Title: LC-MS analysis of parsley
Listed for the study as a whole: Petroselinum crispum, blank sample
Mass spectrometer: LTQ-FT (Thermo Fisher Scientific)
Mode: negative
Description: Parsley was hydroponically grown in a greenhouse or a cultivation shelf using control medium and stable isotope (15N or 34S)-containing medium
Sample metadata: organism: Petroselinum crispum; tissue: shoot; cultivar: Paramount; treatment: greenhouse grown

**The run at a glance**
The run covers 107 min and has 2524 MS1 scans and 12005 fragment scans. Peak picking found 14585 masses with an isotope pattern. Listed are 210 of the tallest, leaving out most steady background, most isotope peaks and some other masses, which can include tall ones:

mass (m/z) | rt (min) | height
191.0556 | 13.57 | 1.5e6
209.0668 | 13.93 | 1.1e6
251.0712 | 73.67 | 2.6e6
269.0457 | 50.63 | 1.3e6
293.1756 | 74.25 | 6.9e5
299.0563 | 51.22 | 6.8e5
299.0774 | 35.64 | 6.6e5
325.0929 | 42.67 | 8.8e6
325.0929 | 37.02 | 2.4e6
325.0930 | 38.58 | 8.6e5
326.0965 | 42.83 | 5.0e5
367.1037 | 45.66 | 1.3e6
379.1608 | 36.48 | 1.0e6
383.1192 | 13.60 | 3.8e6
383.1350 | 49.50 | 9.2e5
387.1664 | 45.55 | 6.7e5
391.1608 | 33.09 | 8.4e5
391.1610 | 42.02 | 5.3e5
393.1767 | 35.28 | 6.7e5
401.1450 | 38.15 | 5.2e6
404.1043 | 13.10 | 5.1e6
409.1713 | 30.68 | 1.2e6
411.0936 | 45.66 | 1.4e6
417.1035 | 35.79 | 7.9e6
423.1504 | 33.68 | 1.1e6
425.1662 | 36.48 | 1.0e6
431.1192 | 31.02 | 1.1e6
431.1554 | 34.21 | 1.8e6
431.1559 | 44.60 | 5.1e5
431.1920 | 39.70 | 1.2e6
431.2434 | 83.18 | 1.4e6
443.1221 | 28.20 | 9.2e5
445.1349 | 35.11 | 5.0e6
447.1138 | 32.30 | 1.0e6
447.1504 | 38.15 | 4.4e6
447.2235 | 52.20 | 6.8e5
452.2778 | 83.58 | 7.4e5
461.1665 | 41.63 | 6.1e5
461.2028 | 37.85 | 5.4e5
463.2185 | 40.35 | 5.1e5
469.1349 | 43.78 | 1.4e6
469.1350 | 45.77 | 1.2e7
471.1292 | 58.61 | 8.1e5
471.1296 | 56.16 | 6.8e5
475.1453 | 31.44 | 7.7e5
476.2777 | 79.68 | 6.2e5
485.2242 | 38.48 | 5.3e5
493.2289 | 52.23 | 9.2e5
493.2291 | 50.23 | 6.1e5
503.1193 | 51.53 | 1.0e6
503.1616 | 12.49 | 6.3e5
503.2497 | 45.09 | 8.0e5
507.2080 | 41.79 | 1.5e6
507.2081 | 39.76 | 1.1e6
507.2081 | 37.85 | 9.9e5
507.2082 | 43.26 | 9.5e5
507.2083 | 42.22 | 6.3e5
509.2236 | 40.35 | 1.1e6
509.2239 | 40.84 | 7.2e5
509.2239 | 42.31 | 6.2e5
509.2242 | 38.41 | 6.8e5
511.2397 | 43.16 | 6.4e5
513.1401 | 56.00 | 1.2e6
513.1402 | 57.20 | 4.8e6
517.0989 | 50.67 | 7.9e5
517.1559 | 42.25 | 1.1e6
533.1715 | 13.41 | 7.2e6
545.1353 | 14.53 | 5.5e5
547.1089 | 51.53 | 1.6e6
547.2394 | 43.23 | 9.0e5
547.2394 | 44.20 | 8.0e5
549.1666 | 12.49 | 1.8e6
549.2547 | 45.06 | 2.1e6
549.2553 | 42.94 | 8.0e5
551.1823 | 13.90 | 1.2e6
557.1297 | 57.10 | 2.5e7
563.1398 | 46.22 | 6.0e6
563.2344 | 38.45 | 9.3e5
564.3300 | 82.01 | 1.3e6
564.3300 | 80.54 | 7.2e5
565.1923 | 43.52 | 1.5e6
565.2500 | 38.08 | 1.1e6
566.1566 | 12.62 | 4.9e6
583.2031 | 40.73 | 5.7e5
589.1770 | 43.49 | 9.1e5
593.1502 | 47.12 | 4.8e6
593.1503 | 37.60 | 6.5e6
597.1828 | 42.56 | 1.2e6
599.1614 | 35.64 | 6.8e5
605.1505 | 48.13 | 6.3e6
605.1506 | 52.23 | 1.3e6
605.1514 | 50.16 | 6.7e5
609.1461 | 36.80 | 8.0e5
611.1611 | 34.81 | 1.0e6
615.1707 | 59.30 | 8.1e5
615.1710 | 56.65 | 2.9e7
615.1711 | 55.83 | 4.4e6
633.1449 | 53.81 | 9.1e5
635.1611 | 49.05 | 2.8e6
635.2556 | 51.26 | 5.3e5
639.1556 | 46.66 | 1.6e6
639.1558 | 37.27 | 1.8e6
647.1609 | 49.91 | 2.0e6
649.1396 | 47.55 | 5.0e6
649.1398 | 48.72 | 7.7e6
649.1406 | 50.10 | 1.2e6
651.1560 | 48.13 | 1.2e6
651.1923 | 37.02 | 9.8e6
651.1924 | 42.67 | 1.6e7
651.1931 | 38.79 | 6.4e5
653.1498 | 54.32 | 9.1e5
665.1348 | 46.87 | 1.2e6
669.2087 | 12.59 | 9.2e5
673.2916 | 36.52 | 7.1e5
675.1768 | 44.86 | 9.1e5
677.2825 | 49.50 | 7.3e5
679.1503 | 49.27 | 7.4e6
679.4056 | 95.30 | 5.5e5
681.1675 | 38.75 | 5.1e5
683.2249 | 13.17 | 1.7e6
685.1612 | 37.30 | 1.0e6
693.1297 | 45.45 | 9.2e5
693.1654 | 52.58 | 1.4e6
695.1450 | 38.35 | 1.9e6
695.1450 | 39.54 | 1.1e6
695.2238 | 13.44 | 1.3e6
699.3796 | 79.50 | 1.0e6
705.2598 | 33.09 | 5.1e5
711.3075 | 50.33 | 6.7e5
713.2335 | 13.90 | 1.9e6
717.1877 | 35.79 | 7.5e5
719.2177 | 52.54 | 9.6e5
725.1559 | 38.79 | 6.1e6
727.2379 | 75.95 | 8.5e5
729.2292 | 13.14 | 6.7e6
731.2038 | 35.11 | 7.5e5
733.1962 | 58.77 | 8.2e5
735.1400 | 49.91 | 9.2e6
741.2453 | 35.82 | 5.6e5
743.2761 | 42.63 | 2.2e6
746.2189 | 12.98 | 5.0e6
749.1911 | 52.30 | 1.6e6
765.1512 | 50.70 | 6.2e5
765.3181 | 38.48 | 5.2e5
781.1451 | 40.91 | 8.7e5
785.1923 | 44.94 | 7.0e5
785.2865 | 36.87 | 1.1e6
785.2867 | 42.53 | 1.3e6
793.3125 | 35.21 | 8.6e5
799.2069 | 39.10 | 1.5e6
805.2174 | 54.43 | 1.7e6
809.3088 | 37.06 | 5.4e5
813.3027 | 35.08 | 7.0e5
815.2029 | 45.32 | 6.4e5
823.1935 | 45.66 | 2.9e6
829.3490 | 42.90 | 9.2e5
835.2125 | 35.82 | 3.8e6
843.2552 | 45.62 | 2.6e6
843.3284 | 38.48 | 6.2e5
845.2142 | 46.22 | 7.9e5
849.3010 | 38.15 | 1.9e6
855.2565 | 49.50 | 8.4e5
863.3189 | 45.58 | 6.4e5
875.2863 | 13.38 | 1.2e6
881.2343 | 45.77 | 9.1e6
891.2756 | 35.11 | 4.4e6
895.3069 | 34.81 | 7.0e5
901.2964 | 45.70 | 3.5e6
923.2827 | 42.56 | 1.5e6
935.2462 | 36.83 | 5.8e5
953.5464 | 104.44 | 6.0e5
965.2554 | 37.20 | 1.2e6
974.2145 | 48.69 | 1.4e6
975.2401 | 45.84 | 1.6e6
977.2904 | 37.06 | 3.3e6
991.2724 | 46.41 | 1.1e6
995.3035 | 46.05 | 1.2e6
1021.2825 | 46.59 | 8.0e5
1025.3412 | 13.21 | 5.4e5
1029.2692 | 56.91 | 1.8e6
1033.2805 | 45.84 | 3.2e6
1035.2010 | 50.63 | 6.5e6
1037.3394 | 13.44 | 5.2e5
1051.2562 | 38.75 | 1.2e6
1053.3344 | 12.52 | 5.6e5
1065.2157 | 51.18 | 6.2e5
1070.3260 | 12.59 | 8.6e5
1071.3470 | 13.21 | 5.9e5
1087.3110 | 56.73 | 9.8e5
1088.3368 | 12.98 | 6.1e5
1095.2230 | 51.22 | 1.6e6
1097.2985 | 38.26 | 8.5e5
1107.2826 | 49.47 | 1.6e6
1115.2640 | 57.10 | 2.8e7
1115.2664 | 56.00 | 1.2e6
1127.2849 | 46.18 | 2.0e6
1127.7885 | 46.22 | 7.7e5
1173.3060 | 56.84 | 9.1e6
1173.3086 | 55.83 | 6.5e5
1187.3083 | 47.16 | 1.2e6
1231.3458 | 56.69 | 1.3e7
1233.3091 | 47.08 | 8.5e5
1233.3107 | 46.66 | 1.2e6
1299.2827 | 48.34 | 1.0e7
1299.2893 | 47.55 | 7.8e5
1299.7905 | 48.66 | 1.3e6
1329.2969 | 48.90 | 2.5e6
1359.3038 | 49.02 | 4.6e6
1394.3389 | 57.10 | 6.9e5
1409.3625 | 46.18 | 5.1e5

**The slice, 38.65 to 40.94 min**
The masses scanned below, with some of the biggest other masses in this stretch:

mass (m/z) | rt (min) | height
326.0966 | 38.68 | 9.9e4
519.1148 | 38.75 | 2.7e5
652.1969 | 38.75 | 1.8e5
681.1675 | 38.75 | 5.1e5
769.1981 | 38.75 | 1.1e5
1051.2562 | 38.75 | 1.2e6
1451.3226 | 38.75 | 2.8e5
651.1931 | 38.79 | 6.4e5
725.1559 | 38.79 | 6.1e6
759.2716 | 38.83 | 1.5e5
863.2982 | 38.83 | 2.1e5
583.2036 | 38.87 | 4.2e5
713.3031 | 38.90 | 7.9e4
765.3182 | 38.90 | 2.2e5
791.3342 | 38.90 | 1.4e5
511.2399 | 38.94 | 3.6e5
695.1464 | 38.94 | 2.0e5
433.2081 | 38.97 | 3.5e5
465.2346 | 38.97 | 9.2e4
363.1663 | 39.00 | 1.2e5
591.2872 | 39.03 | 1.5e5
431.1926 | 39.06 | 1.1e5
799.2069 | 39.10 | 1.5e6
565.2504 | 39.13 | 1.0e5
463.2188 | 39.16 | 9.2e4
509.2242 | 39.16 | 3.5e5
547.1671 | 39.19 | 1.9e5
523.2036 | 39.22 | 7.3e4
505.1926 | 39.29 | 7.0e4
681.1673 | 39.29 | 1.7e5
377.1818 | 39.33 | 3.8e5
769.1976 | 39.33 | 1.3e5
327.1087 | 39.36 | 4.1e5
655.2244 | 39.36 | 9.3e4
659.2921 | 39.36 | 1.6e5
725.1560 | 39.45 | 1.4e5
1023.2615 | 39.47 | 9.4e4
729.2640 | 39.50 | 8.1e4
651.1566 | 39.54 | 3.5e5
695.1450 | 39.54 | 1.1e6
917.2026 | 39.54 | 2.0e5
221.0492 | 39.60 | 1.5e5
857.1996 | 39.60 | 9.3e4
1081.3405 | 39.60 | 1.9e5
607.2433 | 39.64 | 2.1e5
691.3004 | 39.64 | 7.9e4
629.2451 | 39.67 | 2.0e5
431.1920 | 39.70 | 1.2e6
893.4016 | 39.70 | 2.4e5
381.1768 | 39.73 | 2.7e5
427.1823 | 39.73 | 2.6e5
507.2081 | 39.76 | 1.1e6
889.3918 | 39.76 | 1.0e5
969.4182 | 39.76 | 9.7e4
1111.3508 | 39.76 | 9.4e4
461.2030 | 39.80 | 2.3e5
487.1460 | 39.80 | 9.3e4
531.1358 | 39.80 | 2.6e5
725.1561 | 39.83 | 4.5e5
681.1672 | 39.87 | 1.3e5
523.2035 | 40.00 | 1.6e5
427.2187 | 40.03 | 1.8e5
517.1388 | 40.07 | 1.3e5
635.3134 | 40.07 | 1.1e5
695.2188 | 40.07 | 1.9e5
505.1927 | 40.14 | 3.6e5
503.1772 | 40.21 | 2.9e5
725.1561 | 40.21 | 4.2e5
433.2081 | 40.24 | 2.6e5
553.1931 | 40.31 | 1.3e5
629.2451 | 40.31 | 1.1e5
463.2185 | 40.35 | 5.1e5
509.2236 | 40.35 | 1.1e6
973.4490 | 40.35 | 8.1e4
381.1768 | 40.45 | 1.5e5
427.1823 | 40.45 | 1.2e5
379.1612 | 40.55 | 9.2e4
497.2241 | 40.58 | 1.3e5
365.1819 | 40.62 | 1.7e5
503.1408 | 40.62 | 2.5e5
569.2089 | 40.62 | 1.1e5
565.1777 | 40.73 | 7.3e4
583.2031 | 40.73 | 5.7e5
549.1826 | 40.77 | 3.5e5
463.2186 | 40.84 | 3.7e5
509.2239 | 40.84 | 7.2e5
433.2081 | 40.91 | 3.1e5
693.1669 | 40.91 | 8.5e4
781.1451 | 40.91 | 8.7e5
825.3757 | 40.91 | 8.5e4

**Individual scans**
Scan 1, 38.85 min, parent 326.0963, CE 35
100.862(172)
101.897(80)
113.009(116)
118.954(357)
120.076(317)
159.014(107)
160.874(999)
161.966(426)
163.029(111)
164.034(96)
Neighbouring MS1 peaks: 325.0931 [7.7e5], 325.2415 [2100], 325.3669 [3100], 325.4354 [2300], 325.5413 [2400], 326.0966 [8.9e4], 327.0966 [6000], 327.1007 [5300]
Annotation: Ion formula probably C15H17O8-. What was isolated is the M+1 isotope of that ion.

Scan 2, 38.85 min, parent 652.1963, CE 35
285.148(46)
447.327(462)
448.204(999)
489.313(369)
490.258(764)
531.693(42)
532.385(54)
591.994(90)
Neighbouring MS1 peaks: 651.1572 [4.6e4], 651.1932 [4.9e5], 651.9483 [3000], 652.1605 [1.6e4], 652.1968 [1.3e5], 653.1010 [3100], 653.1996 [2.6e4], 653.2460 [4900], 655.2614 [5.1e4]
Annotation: Ion formula probably C30H35O16-. What was isolated is the M+1 isotope of that ion.

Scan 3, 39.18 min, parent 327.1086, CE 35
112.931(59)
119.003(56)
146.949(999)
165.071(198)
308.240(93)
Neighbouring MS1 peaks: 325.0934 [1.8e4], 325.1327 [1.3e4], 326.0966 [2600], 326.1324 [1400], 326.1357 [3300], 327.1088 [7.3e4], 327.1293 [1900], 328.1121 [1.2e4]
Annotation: Ion formula probably C15H19O8-. A better scan would help confirm this. Much of the strong signal is not assigned to this ion.

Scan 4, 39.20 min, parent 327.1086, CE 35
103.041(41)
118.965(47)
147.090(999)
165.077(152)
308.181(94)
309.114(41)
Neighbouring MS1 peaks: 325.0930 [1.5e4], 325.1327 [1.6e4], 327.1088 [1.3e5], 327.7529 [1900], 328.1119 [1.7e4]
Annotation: Ion formula probably C15H19O8-. A better scan would help confirm this. Much of the strong signal is not assigned to this ion.

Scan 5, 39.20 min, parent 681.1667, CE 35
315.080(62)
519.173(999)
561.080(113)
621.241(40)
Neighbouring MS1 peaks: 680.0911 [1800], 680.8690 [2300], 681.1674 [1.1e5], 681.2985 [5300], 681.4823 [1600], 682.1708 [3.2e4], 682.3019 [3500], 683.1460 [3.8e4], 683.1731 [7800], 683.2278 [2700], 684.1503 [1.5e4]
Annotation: Ion formula probably C30H33O18-. A better scan would help confirm this.

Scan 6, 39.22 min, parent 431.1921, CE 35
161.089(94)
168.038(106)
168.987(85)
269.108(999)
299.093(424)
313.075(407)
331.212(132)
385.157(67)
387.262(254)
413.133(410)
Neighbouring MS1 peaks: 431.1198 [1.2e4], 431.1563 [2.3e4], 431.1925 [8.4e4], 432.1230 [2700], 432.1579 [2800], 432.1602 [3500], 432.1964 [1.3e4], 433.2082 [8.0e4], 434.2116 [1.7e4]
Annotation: Ion formula probably C20H31O10-. A better scan would help confirm this. Much of the strong signal is not assigned to this ion.

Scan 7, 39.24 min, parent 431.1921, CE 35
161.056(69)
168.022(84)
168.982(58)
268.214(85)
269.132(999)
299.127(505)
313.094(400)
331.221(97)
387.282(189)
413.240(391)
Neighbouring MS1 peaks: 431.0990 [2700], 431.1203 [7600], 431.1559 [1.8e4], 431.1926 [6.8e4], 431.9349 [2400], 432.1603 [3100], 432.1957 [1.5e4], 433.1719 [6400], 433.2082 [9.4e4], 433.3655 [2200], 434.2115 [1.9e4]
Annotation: Ion formula probably C20H31O10-. A better scan would help confirm this. Much of the strong signal is not assigned to this ion.

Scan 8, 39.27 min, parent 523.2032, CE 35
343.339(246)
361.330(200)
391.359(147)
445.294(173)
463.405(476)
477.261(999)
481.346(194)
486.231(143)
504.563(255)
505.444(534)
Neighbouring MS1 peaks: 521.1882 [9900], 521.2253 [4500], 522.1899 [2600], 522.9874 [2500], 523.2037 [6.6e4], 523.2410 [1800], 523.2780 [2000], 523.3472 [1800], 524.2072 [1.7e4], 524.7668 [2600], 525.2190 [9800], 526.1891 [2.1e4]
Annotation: Ion formula probably C22H35O14-. Another ion of the same compound would help confirm this. Much of the strong signal is not assigned to this ion.

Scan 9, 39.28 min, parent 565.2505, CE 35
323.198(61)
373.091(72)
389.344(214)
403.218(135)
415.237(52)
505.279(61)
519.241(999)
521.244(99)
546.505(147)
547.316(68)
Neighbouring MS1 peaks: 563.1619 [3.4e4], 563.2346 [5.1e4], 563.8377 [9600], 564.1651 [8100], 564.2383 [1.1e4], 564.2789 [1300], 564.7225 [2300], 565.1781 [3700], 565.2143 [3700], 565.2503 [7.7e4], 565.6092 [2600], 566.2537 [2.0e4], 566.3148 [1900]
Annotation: Ion formula probably C25H41O14-.

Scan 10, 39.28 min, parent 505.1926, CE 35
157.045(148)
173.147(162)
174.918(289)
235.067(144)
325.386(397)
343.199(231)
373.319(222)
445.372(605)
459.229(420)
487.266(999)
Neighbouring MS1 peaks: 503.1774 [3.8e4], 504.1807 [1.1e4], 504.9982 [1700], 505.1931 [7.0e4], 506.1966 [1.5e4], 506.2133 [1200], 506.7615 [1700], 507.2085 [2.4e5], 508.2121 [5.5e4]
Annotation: Ion formula probably C22H33O13-. A better scan would help confirm this. Much of the strong signal is not assigned to this ion.

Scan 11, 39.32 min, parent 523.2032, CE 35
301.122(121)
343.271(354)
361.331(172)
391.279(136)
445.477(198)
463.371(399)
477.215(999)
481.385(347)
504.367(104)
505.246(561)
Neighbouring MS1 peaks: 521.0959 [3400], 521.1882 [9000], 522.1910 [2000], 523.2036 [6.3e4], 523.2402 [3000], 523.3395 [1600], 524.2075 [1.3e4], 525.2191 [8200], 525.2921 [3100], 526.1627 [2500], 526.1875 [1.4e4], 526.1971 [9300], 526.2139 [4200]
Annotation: Ion formula probably C22H35O14-. Another ion of the same compound would help confirm this. Much of the strong signal is not assigned to this ion.

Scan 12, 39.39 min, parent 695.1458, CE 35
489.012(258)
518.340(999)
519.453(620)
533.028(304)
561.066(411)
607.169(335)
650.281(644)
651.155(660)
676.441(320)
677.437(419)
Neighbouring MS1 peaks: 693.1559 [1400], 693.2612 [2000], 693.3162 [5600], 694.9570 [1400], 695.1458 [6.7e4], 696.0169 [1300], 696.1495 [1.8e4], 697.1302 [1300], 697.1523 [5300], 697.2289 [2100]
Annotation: Ion formula probably C30H31O19-. A better scan would help confirm this. Much of the strong signal is not assigned to this ion.

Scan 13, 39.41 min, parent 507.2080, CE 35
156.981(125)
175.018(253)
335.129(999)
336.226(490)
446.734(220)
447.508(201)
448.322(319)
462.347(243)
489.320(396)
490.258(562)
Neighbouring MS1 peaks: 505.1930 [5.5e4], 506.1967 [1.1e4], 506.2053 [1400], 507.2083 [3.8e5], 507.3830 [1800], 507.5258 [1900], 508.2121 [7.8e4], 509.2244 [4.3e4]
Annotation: Ion formula probably C22H35O13-. Much of the strong signal is not assigned to this ion.

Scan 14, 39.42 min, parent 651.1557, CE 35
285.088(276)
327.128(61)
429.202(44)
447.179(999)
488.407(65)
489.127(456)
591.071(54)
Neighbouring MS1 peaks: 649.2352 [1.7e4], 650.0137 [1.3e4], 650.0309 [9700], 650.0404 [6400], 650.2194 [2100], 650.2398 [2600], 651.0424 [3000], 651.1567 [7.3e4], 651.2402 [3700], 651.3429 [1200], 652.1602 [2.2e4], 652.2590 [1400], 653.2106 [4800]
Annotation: Appears at about the same time as scan 12, whose fragments include this mass, so it may be a piece broken off in the ion source. From this scan alone: Ion formula probably C29H31O17-.

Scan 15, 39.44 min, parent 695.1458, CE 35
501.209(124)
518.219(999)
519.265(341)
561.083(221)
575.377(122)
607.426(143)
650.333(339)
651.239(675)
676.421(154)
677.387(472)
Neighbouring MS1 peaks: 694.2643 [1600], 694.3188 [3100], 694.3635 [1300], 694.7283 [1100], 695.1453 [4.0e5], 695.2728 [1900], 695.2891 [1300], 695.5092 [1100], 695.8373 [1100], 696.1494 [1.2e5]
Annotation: Ion formula probably C30H31O19-. A better scan would help confirm this. Much of the strong signal is not assigned to this ion.

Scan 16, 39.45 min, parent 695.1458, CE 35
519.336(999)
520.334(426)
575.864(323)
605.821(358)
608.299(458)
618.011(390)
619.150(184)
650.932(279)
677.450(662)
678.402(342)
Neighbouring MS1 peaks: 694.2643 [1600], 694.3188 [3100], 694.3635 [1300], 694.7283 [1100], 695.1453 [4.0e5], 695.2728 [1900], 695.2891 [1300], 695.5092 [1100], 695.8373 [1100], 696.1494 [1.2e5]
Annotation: Ion formula probably C30H31O19-. A better scan would help confirm this. Much of the strong signal is not assigned to this ion.

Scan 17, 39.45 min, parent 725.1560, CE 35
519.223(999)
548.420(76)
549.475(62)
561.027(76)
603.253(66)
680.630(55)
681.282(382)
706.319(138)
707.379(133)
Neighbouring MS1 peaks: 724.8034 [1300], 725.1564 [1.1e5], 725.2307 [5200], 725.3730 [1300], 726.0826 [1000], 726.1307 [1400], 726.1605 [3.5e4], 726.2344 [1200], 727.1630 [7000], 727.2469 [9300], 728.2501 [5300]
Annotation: Ion formula probably C31H33O20-. A better scan would help confirm this. Much of the strong signal is not assigned to this ion.

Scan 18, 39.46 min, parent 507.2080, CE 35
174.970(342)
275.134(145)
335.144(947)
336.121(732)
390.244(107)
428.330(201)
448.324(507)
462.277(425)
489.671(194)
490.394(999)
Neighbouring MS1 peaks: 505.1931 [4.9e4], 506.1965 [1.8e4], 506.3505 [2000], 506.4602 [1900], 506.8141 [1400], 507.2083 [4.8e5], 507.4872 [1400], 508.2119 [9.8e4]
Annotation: Ion formula probably C22H35O13-. A better scan would help confirm this. Much of the strong signal is not assigned to this ion.

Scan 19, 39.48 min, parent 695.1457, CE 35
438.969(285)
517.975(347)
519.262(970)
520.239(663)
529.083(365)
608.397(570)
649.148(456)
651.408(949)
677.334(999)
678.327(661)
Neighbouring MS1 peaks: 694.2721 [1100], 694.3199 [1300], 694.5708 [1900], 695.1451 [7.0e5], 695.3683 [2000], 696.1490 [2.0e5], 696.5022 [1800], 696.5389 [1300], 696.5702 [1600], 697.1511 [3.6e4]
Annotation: Ion formula probably C30H31O19-. Much of the strong signal is not assigned to this ion.

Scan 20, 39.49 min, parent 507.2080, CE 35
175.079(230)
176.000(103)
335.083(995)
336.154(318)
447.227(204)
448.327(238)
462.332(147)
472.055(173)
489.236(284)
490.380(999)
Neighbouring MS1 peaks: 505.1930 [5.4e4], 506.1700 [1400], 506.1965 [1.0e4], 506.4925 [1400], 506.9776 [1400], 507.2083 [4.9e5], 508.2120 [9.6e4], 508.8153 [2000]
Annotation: Ion formula probably C22H35O13-. A better scan would help confirm this. Much of the strong signal is not assigned to this ion.

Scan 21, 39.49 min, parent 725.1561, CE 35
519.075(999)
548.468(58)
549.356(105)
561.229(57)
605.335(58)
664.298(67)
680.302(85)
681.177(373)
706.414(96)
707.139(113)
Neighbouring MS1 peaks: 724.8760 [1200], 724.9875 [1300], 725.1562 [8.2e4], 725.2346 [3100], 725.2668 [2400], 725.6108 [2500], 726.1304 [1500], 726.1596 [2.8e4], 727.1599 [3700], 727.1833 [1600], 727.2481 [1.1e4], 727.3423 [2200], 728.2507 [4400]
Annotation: Ion formula probably C31H33O20-.

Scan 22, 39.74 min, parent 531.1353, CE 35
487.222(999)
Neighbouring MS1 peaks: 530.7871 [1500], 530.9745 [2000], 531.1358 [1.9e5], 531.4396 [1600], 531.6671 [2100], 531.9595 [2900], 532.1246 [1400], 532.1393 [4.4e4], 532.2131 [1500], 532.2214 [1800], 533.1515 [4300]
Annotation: Ion formula probably C22H27O15-. A better scan would help confirm this. Much of the strong signal is not assigned to this ion.

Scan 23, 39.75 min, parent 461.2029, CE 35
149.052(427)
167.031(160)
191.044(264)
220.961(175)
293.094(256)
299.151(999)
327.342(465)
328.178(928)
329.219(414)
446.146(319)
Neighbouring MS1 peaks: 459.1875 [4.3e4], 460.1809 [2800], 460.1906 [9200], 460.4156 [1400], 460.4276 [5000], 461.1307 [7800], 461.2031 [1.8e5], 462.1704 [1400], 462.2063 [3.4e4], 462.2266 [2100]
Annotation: Ion formula probably C21H33O11-. A better scan would help confirm this. Much of the strong signal is not assigned to this ion.

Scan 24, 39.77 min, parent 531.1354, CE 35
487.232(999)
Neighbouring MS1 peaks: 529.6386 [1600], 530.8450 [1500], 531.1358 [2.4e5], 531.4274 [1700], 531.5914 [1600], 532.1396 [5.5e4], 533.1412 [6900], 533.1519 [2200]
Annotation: Ion formula probably C22H27O15-. A better scan would help confirm this. Much of the strong signal is not assigned to this ion.

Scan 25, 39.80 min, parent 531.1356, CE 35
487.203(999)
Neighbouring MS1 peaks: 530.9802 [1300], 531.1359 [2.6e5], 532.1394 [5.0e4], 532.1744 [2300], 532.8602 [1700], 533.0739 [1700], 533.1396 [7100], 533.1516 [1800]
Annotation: Ion formula probably C22H27O15-. A better scan would help confirm this. Much of the strong signal is not assigned to this ion.

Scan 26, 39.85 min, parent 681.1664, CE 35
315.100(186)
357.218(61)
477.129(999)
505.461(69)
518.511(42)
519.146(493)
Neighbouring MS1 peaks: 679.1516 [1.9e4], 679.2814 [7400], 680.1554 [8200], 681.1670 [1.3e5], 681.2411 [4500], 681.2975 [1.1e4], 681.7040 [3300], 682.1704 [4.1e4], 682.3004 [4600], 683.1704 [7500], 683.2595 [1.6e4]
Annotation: Ion formula probably C30H33O18-. A better scan would help confirm this.

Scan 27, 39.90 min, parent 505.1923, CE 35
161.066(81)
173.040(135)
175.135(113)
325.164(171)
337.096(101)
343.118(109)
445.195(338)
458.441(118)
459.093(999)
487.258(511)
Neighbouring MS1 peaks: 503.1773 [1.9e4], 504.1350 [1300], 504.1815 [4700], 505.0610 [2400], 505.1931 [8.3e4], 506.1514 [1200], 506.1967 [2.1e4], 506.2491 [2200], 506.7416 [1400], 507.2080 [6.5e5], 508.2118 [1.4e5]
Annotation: Ion formula probably C22H33O13-. Much of the strong signal is not assigned to this ion.

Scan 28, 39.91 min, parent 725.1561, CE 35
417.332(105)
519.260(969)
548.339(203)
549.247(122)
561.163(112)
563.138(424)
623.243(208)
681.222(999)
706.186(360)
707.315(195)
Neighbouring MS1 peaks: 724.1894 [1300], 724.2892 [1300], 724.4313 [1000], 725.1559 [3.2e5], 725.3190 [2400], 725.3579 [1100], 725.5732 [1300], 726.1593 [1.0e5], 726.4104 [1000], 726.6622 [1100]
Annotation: Ion formula probably C31H33O20-. A better scan would help confirm this. Much of the strong signal is not assigned to this ion.

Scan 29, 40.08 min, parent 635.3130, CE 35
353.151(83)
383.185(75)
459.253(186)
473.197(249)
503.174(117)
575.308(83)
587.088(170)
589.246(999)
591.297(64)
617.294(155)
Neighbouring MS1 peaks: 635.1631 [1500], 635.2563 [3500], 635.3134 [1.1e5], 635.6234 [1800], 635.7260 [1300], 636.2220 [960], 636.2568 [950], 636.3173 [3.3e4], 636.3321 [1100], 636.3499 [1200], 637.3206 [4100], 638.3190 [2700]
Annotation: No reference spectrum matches. Formula candidates: C37H45F2N2O3S- 0.24.

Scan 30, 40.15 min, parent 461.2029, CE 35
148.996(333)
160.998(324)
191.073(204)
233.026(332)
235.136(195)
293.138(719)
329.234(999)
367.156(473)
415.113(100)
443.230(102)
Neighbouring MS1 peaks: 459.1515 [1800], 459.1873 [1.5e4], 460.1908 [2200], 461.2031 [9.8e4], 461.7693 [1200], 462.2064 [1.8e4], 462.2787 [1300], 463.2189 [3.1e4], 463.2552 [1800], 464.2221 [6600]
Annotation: Ion formula probably C21H33O11-. A better scan would help confirm this.

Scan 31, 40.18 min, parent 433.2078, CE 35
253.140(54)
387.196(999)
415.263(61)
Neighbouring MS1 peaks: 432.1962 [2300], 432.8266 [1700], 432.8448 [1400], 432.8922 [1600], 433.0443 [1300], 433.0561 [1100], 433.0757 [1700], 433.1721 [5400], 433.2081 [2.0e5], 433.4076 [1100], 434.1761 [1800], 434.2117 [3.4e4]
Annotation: Ion formula probably C20H33O10-.

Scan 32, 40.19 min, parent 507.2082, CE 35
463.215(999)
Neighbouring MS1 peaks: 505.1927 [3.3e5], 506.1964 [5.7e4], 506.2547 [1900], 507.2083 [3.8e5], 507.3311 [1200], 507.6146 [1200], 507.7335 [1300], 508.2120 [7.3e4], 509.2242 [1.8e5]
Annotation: Ion formula probably C22H35O13-. Another ion of the same compound would help confirm this.

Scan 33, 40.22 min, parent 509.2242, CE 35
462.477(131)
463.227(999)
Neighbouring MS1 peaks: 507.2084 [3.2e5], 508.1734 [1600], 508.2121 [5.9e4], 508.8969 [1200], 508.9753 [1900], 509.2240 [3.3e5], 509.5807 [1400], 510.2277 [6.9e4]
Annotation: Ion formula probably C22H37O13-. Another ion of the same compound would help confirm this. Much of the strong signal is not assigned to this ion.

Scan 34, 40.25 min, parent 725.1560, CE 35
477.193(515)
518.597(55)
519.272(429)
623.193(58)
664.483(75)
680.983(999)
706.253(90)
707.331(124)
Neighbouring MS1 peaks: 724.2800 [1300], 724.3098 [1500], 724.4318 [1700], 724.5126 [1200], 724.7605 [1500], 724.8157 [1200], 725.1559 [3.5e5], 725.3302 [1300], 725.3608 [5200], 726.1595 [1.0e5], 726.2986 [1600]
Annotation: Ion formula probably C31H33O20-. Much of the strong signal is not assigned to this ion.

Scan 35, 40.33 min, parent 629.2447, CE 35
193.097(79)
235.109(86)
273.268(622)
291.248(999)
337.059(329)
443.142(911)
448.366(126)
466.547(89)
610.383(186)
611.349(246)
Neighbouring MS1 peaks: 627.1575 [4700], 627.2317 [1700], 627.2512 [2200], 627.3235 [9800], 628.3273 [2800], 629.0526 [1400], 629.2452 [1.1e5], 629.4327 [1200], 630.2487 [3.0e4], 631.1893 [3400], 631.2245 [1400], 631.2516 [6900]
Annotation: Ion formula probably C29H41O15-. A better scan would help confirm this. Much of the strong signal is not assigned to this ion.

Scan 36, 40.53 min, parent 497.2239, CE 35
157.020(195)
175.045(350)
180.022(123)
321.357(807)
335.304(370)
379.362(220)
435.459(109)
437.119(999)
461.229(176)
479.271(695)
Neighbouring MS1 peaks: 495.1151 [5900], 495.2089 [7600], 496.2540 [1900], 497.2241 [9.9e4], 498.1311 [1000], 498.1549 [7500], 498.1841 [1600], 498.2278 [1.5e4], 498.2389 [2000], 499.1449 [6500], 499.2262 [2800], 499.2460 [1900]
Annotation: Ion formula probably C21H37O13-. A better scan would help confirm this. Much of the strong signal is not assigned to this ion.

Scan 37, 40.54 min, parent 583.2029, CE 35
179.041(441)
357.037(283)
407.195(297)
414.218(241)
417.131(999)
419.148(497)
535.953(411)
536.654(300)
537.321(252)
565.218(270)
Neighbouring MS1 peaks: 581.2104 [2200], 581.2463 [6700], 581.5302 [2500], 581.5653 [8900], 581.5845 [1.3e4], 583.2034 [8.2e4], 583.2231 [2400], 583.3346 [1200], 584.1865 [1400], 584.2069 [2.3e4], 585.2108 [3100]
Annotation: Ion formula probably C27H35O14-. A better scan would help confirm this. Much of the strong signal is not assigned to this ion.

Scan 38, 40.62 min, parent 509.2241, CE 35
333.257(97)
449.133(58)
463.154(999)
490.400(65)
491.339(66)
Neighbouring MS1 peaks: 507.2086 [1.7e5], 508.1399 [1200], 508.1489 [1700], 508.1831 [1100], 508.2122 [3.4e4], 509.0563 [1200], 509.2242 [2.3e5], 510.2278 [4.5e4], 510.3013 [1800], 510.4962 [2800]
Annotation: Ion formula probably C22H37O13-. Much of the strong signal is not assigned to this ion.

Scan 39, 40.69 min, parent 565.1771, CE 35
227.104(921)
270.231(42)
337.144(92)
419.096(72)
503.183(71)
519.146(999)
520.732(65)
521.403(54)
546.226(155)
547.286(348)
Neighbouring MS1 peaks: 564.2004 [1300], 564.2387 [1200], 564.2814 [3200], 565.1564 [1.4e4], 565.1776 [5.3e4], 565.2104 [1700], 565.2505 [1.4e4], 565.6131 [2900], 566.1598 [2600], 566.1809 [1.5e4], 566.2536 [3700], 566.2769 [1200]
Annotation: Ion formula probably C23H33O16-. A better scan would help confirm this. Much of the strong signal is not assigned to this ion.

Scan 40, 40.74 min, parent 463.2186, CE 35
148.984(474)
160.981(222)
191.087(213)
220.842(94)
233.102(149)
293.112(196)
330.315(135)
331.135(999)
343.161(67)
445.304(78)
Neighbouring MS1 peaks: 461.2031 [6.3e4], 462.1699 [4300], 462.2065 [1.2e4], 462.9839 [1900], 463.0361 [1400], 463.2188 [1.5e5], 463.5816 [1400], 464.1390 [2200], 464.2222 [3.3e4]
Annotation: Ion formula probably C21H35O11-. A better scan would help confirm this. Much of the strong signal is not assigned to this ion.

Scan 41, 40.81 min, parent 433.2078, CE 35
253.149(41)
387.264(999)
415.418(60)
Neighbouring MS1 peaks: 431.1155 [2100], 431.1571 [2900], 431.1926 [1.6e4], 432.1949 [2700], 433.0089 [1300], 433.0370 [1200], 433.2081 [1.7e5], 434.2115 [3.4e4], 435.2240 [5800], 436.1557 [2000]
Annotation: Ion formula C20H33O10-; adduct and structure open. A better scan would help confirm this. Much of the strong signal is not assigned to this ion.

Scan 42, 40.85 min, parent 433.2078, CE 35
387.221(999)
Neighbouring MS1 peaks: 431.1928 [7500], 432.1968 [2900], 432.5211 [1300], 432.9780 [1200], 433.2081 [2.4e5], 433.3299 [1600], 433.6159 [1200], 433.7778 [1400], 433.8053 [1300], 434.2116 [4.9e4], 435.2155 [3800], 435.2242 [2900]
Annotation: Ion formula C20H33O10-; adduct and structure open. A better scan would help confirm this. Much of the strong signal is not assigned to this ion.

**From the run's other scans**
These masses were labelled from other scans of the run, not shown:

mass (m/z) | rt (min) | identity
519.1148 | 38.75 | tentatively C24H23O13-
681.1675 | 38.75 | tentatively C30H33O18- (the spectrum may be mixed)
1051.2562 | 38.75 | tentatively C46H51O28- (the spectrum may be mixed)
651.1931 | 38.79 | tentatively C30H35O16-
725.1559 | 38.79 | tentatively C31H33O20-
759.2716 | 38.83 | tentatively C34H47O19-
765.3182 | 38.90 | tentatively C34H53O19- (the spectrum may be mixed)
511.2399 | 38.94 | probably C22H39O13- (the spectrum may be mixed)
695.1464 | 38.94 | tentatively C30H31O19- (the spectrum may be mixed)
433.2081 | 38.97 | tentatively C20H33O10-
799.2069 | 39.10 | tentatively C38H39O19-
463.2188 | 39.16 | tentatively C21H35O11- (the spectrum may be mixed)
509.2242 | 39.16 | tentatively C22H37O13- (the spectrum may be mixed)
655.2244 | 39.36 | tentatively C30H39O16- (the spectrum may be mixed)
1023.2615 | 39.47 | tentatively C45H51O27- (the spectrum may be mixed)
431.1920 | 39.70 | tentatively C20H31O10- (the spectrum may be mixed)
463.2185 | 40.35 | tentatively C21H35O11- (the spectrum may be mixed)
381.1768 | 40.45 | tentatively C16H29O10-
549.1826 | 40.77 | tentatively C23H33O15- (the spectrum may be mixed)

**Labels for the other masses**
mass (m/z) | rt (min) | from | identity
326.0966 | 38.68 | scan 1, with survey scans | probably an isotope peak of 325.0930
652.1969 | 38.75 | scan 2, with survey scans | probably an isotope peak of 651.1931
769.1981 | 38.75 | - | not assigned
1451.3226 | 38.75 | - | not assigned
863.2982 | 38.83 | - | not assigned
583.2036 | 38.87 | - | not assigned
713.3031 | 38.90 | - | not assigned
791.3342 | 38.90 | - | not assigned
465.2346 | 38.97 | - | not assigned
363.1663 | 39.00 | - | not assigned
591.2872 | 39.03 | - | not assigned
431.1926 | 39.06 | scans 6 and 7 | tentatively C20H31O10- (the spectrum may be mixed)
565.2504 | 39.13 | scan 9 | tentatively C25H41O14-
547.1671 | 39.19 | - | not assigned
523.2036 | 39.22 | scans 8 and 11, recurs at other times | tentatively C22H35O14- (the spectrum may be mixed) (perhaps background, or a peak's tail)
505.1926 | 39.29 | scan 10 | tentatively C22H33O13- (the spectrum may be mixed)
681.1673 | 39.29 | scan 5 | tentatively C30H33O18-
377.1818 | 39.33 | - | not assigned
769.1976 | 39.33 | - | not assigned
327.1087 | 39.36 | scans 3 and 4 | tentatively C15H19O8- (the spectrum may be mixed)
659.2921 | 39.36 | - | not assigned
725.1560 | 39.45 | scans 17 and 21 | tentatively C31H33O20- (the spectrum may be mixed)
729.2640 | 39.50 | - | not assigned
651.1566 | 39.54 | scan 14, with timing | C29H31O17-, probably an in-source fragment of the molecule that gives 695.1450 (tentatively C30H31O19-)
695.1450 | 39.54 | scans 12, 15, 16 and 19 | tentatively C30H31O19- (the spectrum may be mixed)
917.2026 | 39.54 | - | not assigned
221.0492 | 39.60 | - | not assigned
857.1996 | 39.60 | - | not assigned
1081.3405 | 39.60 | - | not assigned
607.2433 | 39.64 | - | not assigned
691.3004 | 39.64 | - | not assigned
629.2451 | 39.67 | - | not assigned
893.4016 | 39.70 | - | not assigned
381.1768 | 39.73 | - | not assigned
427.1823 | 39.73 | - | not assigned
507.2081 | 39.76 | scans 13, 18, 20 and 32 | tentatively C22H35O13- (the spectrum may be mixed)
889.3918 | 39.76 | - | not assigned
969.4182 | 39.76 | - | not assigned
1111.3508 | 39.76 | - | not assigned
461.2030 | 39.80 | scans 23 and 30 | tentatively C21H33O11- (the spectrum may be mixed)
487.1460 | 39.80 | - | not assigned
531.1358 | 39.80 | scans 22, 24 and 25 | tentatively C22H27O15- (the spectrum may be mixed)
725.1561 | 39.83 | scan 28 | tentatively C31H33O20- (the spectrum may be mixed)
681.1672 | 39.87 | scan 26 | tentatively C30H33O18-
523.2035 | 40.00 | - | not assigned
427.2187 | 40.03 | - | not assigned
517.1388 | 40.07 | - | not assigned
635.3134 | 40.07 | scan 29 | not assigned
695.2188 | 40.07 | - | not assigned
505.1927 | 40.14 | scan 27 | tentatively C22H33O13- (the spectrum may be mixed)
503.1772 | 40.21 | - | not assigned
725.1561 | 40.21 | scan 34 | tentatively C31H33O20- (the spectrum may be mixed)
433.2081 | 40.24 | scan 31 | tentatively C20H33O10-
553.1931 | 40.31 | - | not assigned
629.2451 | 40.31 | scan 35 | tentatively C29H41O15- (the spectrum may be mixed)
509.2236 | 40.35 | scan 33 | tentatively C22H37O13- (the spectrum may be mixed)
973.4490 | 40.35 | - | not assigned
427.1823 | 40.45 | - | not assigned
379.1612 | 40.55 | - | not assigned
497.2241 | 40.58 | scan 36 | tentatively C21H37O13- (the spectrum may be mixed)
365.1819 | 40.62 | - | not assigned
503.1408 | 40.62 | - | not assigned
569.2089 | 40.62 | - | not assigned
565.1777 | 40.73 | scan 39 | tentatively C23H33O16- (the spectrum may be mixed)
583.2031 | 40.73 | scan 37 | tentatively C27H35O14- (the spectrum may be mixed)
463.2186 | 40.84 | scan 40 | tentatively C21H35O11- (the spectrum may be mixed)
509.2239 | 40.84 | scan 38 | tentatively C22H37O13- (the spectrum may be mixed)
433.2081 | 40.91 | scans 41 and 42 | probably C20H33O10- (the spectrum may be mixed)
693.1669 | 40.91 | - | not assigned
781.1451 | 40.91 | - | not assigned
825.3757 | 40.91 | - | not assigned